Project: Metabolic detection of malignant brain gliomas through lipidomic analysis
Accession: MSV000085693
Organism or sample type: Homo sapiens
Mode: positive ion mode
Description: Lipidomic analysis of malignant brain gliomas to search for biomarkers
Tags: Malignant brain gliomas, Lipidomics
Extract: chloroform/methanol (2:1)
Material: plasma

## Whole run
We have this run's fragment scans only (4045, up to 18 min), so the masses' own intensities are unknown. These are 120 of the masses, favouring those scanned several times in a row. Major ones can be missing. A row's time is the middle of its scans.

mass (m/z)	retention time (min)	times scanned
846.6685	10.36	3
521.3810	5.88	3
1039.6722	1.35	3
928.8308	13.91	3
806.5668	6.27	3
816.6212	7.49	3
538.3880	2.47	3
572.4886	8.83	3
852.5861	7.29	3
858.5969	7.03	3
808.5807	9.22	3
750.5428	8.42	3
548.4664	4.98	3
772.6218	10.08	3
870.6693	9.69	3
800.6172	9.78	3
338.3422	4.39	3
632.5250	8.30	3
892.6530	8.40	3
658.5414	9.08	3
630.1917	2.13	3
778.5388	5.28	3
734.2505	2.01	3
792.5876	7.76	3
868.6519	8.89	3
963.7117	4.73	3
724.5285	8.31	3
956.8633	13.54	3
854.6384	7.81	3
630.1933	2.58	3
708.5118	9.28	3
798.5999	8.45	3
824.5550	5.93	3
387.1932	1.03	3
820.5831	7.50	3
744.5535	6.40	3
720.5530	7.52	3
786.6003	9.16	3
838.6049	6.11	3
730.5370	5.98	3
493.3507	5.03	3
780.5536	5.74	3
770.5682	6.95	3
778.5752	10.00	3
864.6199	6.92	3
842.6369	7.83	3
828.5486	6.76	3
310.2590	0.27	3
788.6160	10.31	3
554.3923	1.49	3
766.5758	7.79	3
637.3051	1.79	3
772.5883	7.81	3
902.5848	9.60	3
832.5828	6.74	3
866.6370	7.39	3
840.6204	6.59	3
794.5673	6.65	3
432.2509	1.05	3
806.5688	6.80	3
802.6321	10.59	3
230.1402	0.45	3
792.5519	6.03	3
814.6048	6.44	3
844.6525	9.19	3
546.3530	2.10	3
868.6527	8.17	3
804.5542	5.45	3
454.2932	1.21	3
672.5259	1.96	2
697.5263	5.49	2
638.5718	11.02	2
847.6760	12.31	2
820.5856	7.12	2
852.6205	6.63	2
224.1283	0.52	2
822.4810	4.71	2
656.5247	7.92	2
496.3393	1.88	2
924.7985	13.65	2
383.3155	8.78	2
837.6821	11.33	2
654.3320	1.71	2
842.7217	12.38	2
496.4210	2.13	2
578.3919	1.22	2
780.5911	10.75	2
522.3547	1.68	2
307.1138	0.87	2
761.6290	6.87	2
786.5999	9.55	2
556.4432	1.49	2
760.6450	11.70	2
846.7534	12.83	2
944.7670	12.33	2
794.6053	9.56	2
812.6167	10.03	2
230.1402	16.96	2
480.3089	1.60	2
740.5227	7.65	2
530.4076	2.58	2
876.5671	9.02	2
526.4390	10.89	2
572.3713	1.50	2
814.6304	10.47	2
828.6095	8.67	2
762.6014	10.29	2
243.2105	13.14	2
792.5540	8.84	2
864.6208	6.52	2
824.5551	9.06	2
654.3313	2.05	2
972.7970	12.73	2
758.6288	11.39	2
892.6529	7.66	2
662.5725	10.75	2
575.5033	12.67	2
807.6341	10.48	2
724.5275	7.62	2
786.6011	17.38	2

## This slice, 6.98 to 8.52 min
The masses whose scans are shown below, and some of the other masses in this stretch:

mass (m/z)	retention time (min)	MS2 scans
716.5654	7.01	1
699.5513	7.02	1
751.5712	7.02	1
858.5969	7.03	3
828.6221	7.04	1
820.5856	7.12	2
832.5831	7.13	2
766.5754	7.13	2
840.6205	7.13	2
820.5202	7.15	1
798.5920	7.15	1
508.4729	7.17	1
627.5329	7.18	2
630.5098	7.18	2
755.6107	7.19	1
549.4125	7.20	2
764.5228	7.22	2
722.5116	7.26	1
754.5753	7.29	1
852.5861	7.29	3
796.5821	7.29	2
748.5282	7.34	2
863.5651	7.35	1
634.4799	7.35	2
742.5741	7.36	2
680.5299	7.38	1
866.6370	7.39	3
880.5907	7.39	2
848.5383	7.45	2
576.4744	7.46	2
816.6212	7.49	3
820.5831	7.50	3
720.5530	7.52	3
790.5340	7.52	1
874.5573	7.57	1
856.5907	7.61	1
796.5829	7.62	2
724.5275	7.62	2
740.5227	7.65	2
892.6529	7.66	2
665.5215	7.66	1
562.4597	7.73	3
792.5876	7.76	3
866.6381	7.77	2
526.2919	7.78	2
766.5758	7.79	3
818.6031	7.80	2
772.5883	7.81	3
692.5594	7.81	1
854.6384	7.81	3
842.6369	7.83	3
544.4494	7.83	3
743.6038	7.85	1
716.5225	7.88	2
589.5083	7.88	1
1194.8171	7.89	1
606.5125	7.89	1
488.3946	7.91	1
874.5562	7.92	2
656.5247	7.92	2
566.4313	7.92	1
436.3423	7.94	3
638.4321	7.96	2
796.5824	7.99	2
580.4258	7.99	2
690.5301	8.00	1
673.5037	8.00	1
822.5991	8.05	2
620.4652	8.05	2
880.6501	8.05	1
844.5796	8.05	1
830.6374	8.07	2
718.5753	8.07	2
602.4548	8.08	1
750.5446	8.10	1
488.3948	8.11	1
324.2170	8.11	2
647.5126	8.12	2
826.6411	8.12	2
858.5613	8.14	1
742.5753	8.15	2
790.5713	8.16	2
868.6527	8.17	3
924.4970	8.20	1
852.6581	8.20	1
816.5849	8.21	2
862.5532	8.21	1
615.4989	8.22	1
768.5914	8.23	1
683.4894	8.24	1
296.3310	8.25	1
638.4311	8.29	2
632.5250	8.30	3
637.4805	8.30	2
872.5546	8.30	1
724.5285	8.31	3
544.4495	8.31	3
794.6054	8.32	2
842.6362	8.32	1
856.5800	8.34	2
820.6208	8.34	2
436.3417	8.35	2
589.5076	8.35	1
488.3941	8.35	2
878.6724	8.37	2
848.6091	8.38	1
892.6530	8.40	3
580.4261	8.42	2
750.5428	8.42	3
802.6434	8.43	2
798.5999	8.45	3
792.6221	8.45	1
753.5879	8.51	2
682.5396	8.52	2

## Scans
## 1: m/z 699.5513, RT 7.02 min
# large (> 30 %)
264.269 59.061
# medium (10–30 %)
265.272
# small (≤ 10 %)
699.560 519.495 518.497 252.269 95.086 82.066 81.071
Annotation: Low-mass fragments fit 59.061 C2H7N2+. Tentative formulas, best first: C39H75N2O8+, score 0.24. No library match.

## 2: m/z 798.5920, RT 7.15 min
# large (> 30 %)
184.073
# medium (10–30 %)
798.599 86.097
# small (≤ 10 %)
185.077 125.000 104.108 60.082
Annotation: Tentative composition C45H83NO8P+.

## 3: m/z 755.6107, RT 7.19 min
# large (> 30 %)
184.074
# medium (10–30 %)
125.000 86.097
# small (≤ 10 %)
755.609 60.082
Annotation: Low-mass fragments fit 86.097 C5H12N+. Tentative formulas, best first: C43H84N2O6P+, score 0.09. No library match.

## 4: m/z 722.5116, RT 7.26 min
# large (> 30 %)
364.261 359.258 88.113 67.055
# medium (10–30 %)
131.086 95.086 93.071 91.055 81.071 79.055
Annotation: Composition C41H73NO7P+; not identified further.
Peak assignments: 364.261 = C18H39NO4P+; 359.258 = C23H35O3+; 131.086 = C10H11+; 95.086 = C7H11+; 93.071 = C7H9+; 91.055 = C7H7+; 88.113 = C5H14N+; 81.071 = C6H9+; 79.055 = C6H7+; 67.055 = C5H7+

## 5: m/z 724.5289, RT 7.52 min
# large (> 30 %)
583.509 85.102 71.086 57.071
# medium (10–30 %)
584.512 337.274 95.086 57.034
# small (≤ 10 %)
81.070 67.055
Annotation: Tentative composition C41H75NO7P+. A better scan would help confirm this.
Peak assignments: 583.509 = C39H67O3+; 337.274 = C21H37O3+; 95.086 = C7H11+; 85.102 = C6H13+; 81.070 = C6H9+; 71.086 = C5H11+; 67.055 = C5H7+; 57.071 = C4H9+; 57.034 = C3H5O+

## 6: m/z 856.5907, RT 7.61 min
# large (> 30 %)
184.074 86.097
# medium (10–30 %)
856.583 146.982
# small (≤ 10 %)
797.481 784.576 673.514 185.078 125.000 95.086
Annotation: Likely the lipid PC 42:9 (C50H82NO8P, [M+H]+). A better scan would help confirm this.
Peak assignments: 856.583 = precursor; 184.074 = C5H15NO4P+; 125.000 = C2H6O4P+; 86.097 = C5H12N+

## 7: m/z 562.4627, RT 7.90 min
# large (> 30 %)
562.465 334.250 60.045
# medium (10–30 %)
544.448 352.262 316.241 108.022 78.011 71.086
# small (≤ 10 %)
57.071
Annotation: Low-mass fragments fit 71.086 C5H11+, 60.045 C2H6NO+, 57.071 C4H9+. No formula scored well. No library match.

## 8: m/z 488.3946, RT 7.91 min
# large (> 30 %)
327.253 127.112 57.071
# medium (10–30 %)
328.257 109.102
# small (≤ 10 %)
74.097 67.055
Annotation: Tentative composition C27H54NO6+.
Peak assignments: 327.253 = C19H35O4+; 127.112 = C8H15O+; 109.102 = C8H13+; 67.055 = C5H7+; 57.071 = C4H9+

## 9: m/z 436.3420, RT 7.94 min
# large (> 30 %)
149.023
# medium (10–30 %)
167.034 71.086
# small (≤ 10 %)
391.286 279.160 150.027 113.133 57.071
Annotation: Likely formula C26H42O4 ([M+NH4]+, ion C26H46NO4+).
Peak assignments: 279.160 = C16H23O4+; 167.034 = C8H7O4+; 149.023 = C8H5O3+; 71.086 = C5H11+; 57.071 = C4H9+
Candidates for C26H42O4 [M+NH4]+, with the chance of each: Dinonyl phthalate, CCCCCCCCCOC(=O)c1ccccc1C(=O)OCCCCCCCCC (0.11); Octyl decyl phthalate, CCCCCCCCCCOC(=O)c1ccccc1C(=O)OCCCCCCCC (0.05); 1-O-heptyl 2-O-undecyl benzene-1,2-dicarboxylate, CCCCCCCCCCCOC(=O)c1ccccc1C(=O)OCCCCCCC (0.04); bis(2-ethylheptyl) benzene-1,2-dicarboxylate, CCCCCC(CC)COC(=O)c1ccccc1C(=O)OCC(CC)CCCCC (0.03); other (0.77)

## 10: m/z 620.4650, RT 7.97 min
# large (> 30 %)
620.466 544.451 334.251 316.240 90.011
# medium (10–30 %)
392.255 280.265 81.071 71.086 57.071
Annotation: Tentative formulas, best first: C33H67NO7P+, score 0.88; C35H62N3O6+, score 0.10. Top candidate: [M+H]+ of C33H66NO7P. Assuming C33H67NO7P+: fragment formulas: 544.451 C31H63NO4P+, 392.255 C19H39NO5P+, 334.251 C17H37NO3P+, 280.265 C18H34NO+, 81.071 C6H9+, 71.086 C5H11+, 57.071 C4H9+. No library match.

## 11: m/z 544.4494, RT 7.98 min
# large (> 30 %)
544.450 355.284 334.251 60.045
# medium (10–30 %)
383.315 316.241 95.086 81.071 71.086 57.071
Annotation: Tentative formulas, best first: C31H63NO4P+, score 0.86. Top candidate: [M+H]+ of C31H62NO4P. Assuming C31H63NO4P+: peaks explained: 334.251 C17H37NO3P+, 95.086 C7H11+, 81.071 C6H9+, 71.086 C5H11+, 60.045 C2H6NO+, 57.071 C4H9+. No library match.

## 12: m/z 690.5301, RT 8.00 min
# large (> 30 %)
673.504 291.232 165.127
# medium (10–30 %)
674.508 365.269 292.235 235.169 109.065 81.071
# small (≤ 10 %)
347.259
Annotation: Tentative composition C41H72NO7+.
Peak assignments: 673.504 = C41H69O7+ (loss of NH3); 365.269 = C22H37O4+; 347.259 = C22H35O3+; 291.232 = C19H31O2+; 235.169 = C15H23O2+; 165.127 = C11H17O+; 109.065 = C7H9O+; 81.071 = C6H9+

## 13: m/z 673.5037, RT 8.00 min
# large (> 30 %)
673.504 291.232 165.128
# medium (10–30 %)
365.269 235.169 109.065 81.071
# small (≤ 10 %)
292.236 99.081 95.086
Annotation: Composition C41H69O7+; not identified further. Class: Fatty Acyls.
Peak assignments: 673.504 = precursor; 365.269 = C22H37O4+; 291.232 = C19H31O2+; 235.169 = C15H23O2+; 165.128 = C11H17O+; 109.065 = C7H9O+; 99.081 = C6H11O+; 95.086 = C7H11+; 81.071 = C6H9+

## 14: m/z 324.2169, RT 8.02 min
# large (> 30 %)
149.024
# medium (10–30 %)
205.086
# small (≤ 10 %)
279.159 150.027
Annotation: [M+NH4]+ of C18H26O4; a weak lead is 2-O-(3-methylbutyl) 1-O-pentyl benzene-1,2-dicarboxylate, CCCCCOC(=O)c1ccccc1C(=O)OCCC(C)C or something close to it.
Peak assignments: 149.024 = C8H5O3+

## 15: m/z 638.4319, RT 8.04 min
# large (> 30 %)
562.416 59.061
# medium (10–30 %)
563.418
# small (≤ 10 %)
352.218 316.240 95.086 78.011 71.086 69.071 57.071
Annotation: Low-mass fragments fit 59.061 C2H7N2+, 57.071 C4H9+. No formula scored well. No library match.

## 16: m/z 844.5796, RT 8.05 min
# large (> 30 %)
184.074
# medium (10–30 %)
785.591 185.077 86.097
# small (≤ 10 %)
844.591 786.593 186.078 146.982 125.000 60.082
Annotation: Likely formula C49H82NO8P ([M+H]+, ion C49H83NO8P+).
Peak assignments: 844.591 = precursor; 785.591 = C48H82O6P+ (loss of CHNO2); 184.074 = C5H15NO4P+; 125.000 = C2H6O4P+; 86.097 = C5H12N+

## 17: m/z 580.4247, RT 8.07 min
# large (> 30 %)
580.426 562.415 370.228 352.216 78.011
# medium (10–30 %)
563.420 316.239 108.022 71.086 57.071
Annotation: Precursor loses H2O to 562.415. Low-mass fragments fit 71.086 C5H11+, 57.071 C4H9+. No formula scored well. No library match.

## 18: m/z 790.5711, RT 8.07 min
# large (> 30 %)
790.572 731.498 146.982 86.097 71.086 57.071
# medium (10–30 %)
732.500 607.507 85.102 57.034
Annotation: Tentatively the lipid PC O-36:4 (C44H82NO7P, [M+Na]+).
Peak assignments: 790.572 = precursor; 731.498 = C41H73NaO7P+ (loss of C3H9N); 146.982 = C2H5NaO4P+; 86.097 = C5H12N+; 85.102 = C6H13+; 71.086 = C5H11+; 57.071 = C4H9+; 57.034 = C3H5O+

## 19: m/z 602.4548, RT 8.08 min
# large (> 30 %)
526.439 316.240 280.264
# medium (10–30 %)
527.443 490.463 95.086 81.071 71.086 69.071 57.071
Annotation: Low-mass fragments fit 95.086 C7H11+, 81.071 C6H9+, 71.086 C5H11+, 69.071 C5H9+, 57.071 C4H9+. No formula scored well. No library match.

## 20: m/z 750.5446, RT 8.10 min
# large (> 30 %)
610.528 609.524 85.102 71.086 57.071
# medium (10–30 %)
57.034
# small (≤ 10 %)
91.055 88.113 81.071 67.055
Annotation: Composition C43H77NO7P+; not identified further.
Peak assignments: 91.055 = C7H7+; 88.113 = C5H14N+; 85.102 = C6H13+; 81.071 = C6H9+; 71.086 = C5H11+; 67.055 = C5H7+; 57.071 = C4H9+; 57.034 = C3H5O+

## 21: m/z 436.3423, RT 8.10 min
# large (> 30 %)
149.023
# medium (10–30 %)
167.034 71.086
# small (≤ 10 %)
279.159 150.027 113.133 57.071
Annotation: Likely formula C26H42O4 ([M+NH4]+, ion C26H46NO4+).
Peak assignments: 279.159 = C16H23O4+; 167.034 = C8H7O4+; 149.023 = C8H5O3+; 71.086 = C5H11+; 57.071 = C4H9+
Candidates for C26H42O4 [M+NH4]+, with the chance of each: Dinonyl phthalate, CCCCCCCCCOC(=O)c1ccccc1C(=O)OCCCCCCCCC (0.11); Octyl decyl phthalate, CCCCCCCCCCOC(=O)c1ccccc1C(=O)OCCCCCCCC (0.05); 1-O-heptyl 2-O-undecyl benzene-1,2-dicarboxylate, CCCCCCCCCCCOC(=O)c1ccccc1C(=O)OCCCCCCC (0.04); bis(2-ethylheptyl) benzene-1,2-dicarboxylate, CCCCCC(CC)COC(=O)c1ccccc1C(=O)OCC(CC)CCCCC (0.03); other (0.77)

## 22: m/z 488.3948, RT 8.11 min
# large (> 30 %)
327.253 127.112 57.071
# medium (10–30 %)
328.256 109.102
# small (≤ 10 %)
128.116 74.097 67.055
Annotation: Tentative composition C27H54NO6+.
Peak assignments: 327.253 = C19H35O4+; 127.112 = C8H15O+; 109.102 = C8H13+; 67.055 = C5H7+; 57.071 = C4H9+

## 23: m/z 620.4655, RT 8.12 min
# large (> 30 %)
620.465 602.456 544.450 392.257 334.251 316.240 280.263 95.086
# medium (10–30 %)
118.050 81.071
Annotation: Precursor loses H2O to 602.456. Tentative formulas, best first: C33H67NO7P+, score 0.83; C35H62N3O6+, score 0.14. Top candidate: [M+H]+ of C33H66NO7P. Assuming C33H67NO7P+: fragment formulas: 602.456 C33H65NO6P+, 544.450 C31H63NO4P+, 392.257 C19H39NO5P+, 334.251 C17H37NO3P+, 280.263 C18H34NO+, 118.050 C4H8NO3+, 95.086 C7H11+, 81.071 C6H9+. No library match.

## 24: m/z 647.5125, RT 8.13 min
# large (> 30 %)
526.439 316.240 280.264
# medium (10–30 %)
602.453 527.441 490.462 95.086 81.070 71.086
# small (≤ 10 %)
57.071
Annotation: Low-mass fragments fit 95.086 C7H11+, 81.070 C6H9+, 71.086 C5H11+, 57.071 C4H9+. Tentative formulas, best first: C35H72N2O6P+, score 0.34. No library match.

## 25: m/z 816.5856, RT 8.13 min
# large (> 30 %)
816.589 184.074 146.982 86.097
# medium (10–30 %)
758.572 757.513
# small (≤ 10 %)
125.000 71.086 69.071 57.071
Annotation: Tentative composition C46H84NNaO7P+. Class: Glycerophospholipids.
Peak assignments: 816.589 = precursor; 146.982 = C2H5NaO4P+; 86.097 = C5H12N+; 71.086 = C5H11+; 69.071 = C5H9+; 57.071 = C4H9+

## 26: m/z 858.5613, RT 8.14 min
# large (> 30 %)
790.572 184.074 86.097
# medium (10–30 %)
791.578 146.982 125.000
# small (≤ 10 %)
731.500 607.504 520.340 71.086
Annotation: Tentative composition C47H82NNaO9P+. Another ion of the same compound would help confirm this.
Peak assignments: 146.982 = C2H5NaO4P+; 86.097 = C5H12N+; 71.086 = C5H11+

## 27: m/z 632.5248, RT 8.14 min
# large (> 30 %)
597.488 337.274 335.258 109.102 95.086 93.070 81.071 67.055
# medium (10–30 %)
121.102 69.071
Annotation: diacylglycerol; DG 18:2_18:3; C39H66O5; [M+NH4]+.
Peak assignments: 597.488 = C39H65O4+ (loss of H2O + NH3); 337.274 = C21H37O3+; 335.258 = C21H35O3+; 121.102 = C9H13+; 109.102 = C8H13+; 95.086 = C7H11+; 93.070 = C7H9+; 81.071 = C6H9+; 69.071 = C5H9+; 67.055 = C5H7+

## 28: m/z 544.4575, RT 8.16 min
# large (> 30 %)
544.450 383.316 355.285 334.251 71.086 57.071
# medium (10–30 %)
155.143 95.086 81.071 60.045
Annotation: Tentative formulas, best first: C31H62NO6+, score 0.77. Assuming C31H62NO6+: fragment formulas: 383.316 C23H43O4+, 355.285 C21H39O4+, 155.143 C10H19O+, 95.086 C7H11+, 81.071 C6H9+, 71.086 C5H11+, 57.071 C4H9+. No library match.

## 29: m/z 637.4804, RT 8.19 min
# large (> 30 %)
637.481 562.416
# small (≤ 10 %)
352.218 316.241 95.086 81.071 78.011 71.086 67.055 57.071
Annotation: Comes out with scan 27, and the two masses fit one molecule, C39H66O5, as [M+NH4]+ there and [M+Na]+ here. So this ion is probably C39H66NaO5+.

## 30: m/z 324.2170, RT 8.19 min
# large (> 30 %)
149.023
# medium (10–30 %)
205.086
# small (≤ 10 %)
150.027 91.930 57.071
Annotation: [M+NH4]+ of C18H26O4; a weak lead is 2-O-(3-methylbutyl) 1-O-pentyl benzene-1,2-dicarboxylate, CCCCCOC(=O)c1ccccc1C(=O)OCCC(C)C or something close to it. Class: Benzene and substituted derivatives.
Peak assignments: 149.023 = C8H5O3+; 57.071 = C4H9+

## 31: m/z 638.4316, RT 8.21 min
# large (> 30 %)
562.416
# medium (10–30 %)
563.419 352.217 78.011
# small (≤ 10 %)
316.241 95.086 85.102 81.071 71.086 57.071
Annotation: Low-mass fragments fit 95.086 C7H11+, 85.102 C6H13+, 81.071 C6H9+, 71.086 C5H11+, 57.071 C4H9+. No formula scored well. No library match.

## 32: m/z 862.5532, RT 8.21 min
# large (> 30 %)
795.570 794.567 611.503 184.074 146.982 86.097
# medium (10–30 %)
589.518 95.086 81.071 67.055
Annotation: Low-mass fragments fit 95.086 C7H11+, 86.097 C5H12N+, 81.071 C6H9+, 67.055 C5H7+. No formula scored well. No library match.

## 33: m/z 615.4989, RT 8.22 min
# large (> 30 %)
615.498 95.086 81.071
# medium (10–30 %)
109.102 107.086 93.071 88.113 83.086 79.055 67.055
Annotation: Comes out with scan 27, and together they fit one molecule, C39H66O5, as [M+NH4]+ there and [M+H]+ here. The ion is then C39H67O5+.
Peak assignments: 615.498 = precursor; 109.102 = C8H13+; 107.086 = C8H11+; 95.086 = C7H11+; 93.071 = C7H9+; 83.086 = C6H11+; 81.071 = C6H9+; 79.055 = C6H7+; 67.055 = C5H7+

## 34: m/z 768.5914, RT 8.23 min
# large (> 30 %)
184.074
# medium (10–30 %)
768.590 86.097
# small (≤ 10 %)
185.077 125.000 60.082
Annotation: Comes out with scan 18, and the two masses fit one molecule, C44H82NO7P, as [M+Na]+ there and [M+H]+ here. Level 3: PC O-36:4 | C44H82NO7P | [M+H]+.
Peak assignments: 768.590 = precursor; 184.074 = C5H15NO4P+; 125.000 = C2H6O4P+; 86.097 = C5H12N+

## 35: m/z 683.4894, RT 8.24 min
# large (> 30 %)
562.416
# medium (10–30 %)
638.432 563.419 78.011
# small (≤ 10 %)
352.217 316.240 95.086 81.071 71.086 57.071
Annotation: Tentative composition C40H68NaO7+. Another ion of the same compound would help confirm this.
Peak assignments: 95.086 = C7H11+; 81.071 = C6H9+; 71.086 = C5H11+; 57.071 = C4H9+

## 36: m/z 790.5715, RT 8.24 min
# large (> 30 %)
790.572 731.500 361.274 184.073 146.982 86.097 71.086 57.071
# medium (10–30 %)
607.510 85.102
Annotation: Comes out with scan 34, and together they fit one molecule, C44H82NO7P, as [M+H]+ there and [M+Na]+ here. Likely the lipid PC O-36:4 (C44H82NO7P, [M+Na]+). Another ion of the same compound would help confirm this.
Peak assignments: 790.572 = precursor; 731.500 = C41H73NaO7P+ (loss of C3H9N); 146.982 = C2H5NaO4P+; 86.097 = C5H12N+; 85.102 = C6H13+; 71.086 = C5H11+; 57.071 = C4H9+

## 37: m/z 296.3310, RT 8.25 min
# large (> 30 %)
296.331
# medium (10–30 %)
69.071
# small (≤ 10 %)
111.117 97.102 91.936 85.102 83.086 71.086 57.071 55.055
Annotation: Composition C20H42N+; not identified further.
Peak assignments: 296.331 = precursor; 111.117 = C8H15+; 97.102 = C7H13+; 85.102 = C6H13+; 83.086 = C6H11+; 71.086 = C5H11+; 69.071 = C5H9+; 57.071 = C4H9+; 55.055 = C4H7+

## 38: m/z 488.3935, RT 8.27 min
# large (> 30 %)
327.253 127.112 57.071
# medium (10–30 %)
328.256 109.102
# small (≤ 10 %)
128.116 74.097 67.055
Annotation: Tentative composition C27H54NO6+.
Peak assignments: 327.253 = C19H35O4+; 127.112 = C8H15O+; 109.102 = C8H13+; 67.055 = C5H7+; 57.071 = C4H9+

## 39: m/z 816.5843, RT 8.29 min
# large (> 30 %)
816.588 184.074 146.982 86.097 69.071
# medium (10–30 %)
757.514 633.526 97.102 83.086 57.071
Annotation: Tentative composition C46H84NNaO7P+. Class: Glycerophospholipids.
Peak assignments: 816.588 = precursor; 757.514 = C43H75NaO7P+ (loss of C3H9N); 146.982 = C2H5NaO4P+; 97.102 = C7H13+; 86.097 = C5H12N+; 83.086 = C6H11+; 69.071 = C5H9+; 57.071 = C4H9+

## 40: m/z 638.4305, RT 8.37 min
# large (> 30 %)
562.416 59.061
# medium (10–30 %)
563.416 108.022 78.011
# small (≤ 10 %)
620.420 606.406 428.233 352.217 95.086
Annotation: Low-mass fragments fit 95.086 C7H11+, 59.061 C2H7N2+. No formula scored well. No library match.

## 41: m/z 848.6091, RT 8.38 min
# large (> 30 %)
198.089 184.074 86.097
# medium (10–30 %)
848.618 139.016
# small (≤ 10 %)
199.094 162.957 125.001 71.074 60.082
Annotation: Low-mass fragments fit 86.097 C5H12N+, 60.082 C3H10N+. No formula scored well. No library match.

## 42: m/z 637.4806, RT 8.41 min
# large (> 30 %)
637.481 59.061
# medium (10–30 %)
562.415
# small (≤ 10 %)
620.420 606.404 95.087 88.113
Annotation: This mass peaks at the same time as that of scan 27, and the two masses fit one molecule, C39H66O5, as [M+NH4]+ there and [M+Na]+ here. That would make the ion C39H66NaO5+.

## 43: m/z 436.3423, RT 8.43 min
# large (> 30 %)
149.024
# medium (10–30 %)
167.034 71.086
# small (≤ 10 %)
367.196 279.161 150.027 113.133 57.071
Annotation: Likely formula C26H42O4 ([M+NH4]+, ion C26H46NO4+).
Peak assignments: 167.034 = C8H7O4+; 149.024 = C8H5O3+; 71.086 = C5H11+; 57.071 = C4H9+
Candidates for C26H42O4 [M+NH4]+, with the chance of each: Dinonyl phthalate, CCCCCCCCCOC(=O)c1ccccc1C(=O)OCCCCCCCCC (0.11); Octyl decyl phthalate, CCCCCCCCCCOC(=O)c1ccccc1C(=O)OCCCCCCCC (0.05); 1-O-heptyl 2-O-undecyl benzene-1,2-dicarboxylate, CCCCCCCCCCCOC(=O)c1ccccc1C(=O)OCCCCCCC (0.04); bis(2-ethylheptyl) benzene-1,2-dicarboxylate, CCCCCC(CC)COC(=O)c1ccccc1C(=O)OCC(CC)CCCCC (0.03); other (0.77)

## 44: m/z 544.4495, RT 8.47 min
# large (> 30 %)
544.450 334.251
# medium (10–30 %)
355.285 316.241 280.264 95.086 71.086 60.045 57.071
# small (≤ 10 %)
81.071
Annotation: Tentative formulas, best first: C31H63NO4P+, score 0.80. Top candidate: [M+H]+ of C31H62NO4P. Assuming C31H63NO4P+: assigned ions: 334.251 C17H37NO3P+, 280.264 C18H34NO+, 95.086 C7H11+, 81.071 C6H9+, 71.086 C5H11+, 60.045 C2H6NO+, 57.071 C4H9+. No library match.

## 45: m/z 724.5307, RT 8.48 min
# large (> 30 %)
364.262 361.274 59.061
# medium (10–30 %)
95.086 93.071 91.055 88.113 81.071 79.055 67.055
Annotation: Composition C41H75NO7P+; not identified further.
Peak assignments: 364.262 = C18H39NO4P+; 361.274 = C23H37O3+; 95.086 = C7H11+; 93.071 = C7H9+; 91.055 = C7H7+; 88.113 = C5H14N+; 81.071 = C6H9+; 79.055 = C6H7+; 67.055 = C5H7+

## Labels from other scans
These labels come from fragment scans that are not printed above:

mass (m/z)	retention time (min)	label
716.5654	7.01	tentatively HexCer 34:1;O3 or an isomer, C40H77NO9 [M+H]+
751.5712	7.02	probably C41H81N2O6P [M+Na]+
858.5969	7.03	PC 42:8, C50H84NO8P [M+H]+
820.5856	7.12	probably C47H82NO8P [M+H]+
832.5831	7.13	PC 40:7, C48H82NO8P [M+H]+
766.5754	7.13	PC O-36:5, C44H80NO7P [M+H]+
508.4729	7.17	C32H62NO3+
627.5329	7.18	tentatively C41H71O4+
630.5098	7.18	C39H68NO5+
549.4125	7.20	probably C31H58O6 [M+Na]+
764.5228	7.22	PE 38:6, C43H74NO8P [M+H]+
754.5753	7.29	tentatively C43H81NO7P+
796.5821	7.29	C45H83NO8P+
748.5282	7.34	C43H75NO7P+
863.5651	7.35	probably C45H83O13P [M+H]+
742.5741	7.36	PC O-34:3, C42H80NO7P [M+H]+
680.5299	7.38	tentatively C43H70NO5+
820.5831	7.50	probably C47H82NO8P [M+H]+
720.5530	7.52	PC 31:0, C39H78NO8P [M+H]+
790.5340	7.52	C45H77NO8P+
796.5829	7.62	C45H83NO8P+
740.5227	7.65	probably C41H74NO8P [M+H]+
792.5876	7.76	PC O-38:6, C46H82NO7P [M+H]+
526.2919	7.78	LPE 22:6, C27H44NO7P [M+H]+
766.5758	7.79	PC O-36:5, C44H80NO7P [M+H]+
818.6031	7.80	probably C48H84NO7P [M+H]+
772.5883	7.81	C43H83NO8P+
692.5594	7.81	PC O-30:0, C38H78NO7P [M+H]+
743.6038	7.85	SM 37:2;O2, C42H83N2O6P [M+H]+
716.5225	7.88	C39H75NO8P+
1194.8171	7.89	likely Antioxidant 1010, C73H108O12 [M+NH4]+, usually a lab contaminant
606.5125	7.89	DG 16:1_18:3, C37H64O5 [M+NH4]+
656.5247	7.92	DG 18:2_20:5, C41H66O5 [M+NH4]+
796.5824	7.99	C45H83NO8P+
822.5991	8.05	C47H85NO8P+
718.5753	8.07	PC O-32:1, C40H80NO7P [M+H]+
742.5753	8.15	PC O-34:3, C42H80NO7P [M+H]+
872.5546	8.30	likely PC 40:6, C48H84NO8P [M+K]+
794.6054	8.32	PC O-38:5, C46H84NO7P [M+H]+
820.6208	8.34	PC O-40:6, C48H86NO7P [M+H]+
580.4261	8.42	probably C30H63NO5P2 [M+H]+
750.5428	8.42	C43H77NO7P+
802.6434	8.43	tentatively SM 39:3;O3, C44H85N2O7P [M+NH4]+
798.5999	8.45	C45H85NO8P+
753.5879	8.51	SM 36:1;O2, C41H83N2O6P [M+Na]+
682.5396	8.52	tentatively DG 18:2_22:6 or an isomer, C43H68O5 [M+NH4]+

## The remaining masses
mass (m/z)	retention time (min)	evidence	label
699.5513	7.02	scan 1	unknown
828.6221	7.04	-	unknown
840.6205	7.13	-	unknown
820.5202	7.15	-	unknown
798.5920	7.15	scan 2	perhaps an isotope peak of C45H83NO8P+
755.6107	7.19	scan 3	unknown
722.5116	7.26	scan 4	C41H73NO7P+
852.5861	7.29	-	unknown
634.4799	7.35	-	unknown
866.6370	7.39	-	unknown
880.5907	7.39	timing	probably [M+NH4]+ of the molecule that gives 863.5651 (C45H83O13P)
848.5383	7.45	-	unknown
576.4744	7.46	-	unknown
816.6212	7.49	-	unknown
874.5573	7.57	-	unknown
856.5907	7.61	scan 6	likely PC 42:9, C50H82NO8P [M+H]+
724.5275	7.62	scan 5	tentatively C41H75NO7P+
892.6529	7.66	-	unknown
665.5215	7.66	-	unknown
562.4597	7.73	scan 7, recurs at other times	unknown (perhaps background, or a peak's tail)
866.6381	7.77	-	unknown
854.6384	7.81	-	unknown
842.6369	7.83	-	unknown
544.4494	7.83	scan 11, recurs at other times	unknown (perhaps background, or a peak's tail)
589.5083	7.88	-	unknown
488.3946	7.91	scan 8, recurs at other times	tentatively C27H54NO6+ (perhaps background, or a peak's tail)
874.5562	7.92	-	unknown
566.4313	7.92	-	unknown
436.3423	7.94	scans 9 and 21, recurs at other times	probably C26H42O4 [M+NH4]+ (perhaps background, or a peak's tail)
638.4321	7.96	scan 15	unknown
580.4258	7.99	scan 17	unknown
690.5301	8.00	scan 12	tentatively C41H72NO7+
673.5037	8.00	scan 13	C41H69O7+
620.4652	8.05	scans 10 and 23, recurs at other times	unknown (perhaps background, or a peak's tail)
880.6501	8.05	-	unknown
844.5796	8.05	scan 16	probably C49H82NO8P [M+H]+
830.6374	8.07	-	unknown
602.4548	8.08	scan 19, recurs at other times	unknown (perhaps background, or a peak's tail)
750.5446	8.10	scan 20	C43H77NO7P+
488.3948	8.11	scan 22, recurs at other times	tentatively C27H54NO6+ (perhaps background, or a peak's tail)
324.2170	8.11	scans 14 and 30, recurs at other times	tentatively 2-O-(3-methylbutyl) 1-O-pentyl benzene-1,2-dicarboxylate or an isomer, C18H26O4 [M+NH4]+, usually a lab contaminant (perhaps background, or a peak's tail)
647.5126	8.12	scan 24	unknown
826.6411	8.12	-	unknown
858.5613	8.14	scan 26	tentatively C47H82NNaO9P+
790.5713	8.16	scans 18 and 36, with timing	probably [M+Na]+ of the molecule that gives 768.5914 (PC O-36:4)
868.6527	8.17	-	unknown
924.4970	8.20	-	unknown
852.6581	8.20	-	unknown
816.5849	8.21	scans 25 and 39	tentatively C46H84NNaO7P+
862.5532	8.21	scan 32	unknown
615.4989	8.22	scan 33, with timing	probably [M+H]+ of the molecule that gives 632.5250 (DG 18:2_18:3)
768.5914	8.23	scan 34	PC O-36:4, C44H82NO7P [M+H]+
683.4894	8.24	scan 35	tentatively C40H68NaO7+
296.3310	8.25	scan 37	C20H42N+
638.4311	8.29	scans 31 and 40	unknown
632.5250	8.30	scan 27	DG 18:2_18:3, C39H66O5 [M+NH4]+
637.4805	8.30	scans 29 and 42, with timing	probably [M+Na]+ of the molecule that gives 632.5250 (DG 18:2_18:3)
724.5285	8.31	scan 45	C41H75NO7P+
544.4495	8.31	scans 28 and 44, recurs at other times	unknown (perhaps background, or a peak's tail)
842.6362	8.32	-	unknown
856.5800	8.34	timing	probably [M+Na]+ of the molecule that gives 872.5546 (likely PC 40:6)
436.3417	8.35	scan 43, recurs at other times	probably C26H42O4 [M+NH4]+ (perhaps background, or a peak's tail)
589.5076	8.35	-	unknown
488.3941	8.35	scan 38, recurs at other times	tentatively C27H54NO6+ (perhaps background, or a peak's tail)
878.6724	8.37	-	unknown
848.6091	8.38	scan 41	unknown
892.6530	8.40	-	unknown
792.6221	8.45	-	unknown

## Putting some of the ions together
- At 7.35 min, 2 masses probably come from one molecule, C45H83O13P: 863.5651 [M+H]+ and 880.5907 [M+NH4]+.
- At 8.23 min, 2 masses probably come from one molecule, PC O-36:4 (C44H82NO7P): 768.5914 [M+H]+ and 790.5713 [M+Na]+.
- At 8.30 min, 3 masses probably come from one molecule, DG 18:2_18:3 (C39H66O5): 632.5250 [M+NH4]+, 615.4989 [M+H]+ and 637.4805 [M+Na]+.
- At 8.30 min, 2 masses probably come from one molecule, likely PC 40:6 (C48H84NO8P): 872.5546 [M+K]+ and 856.5800 [M+Na]+.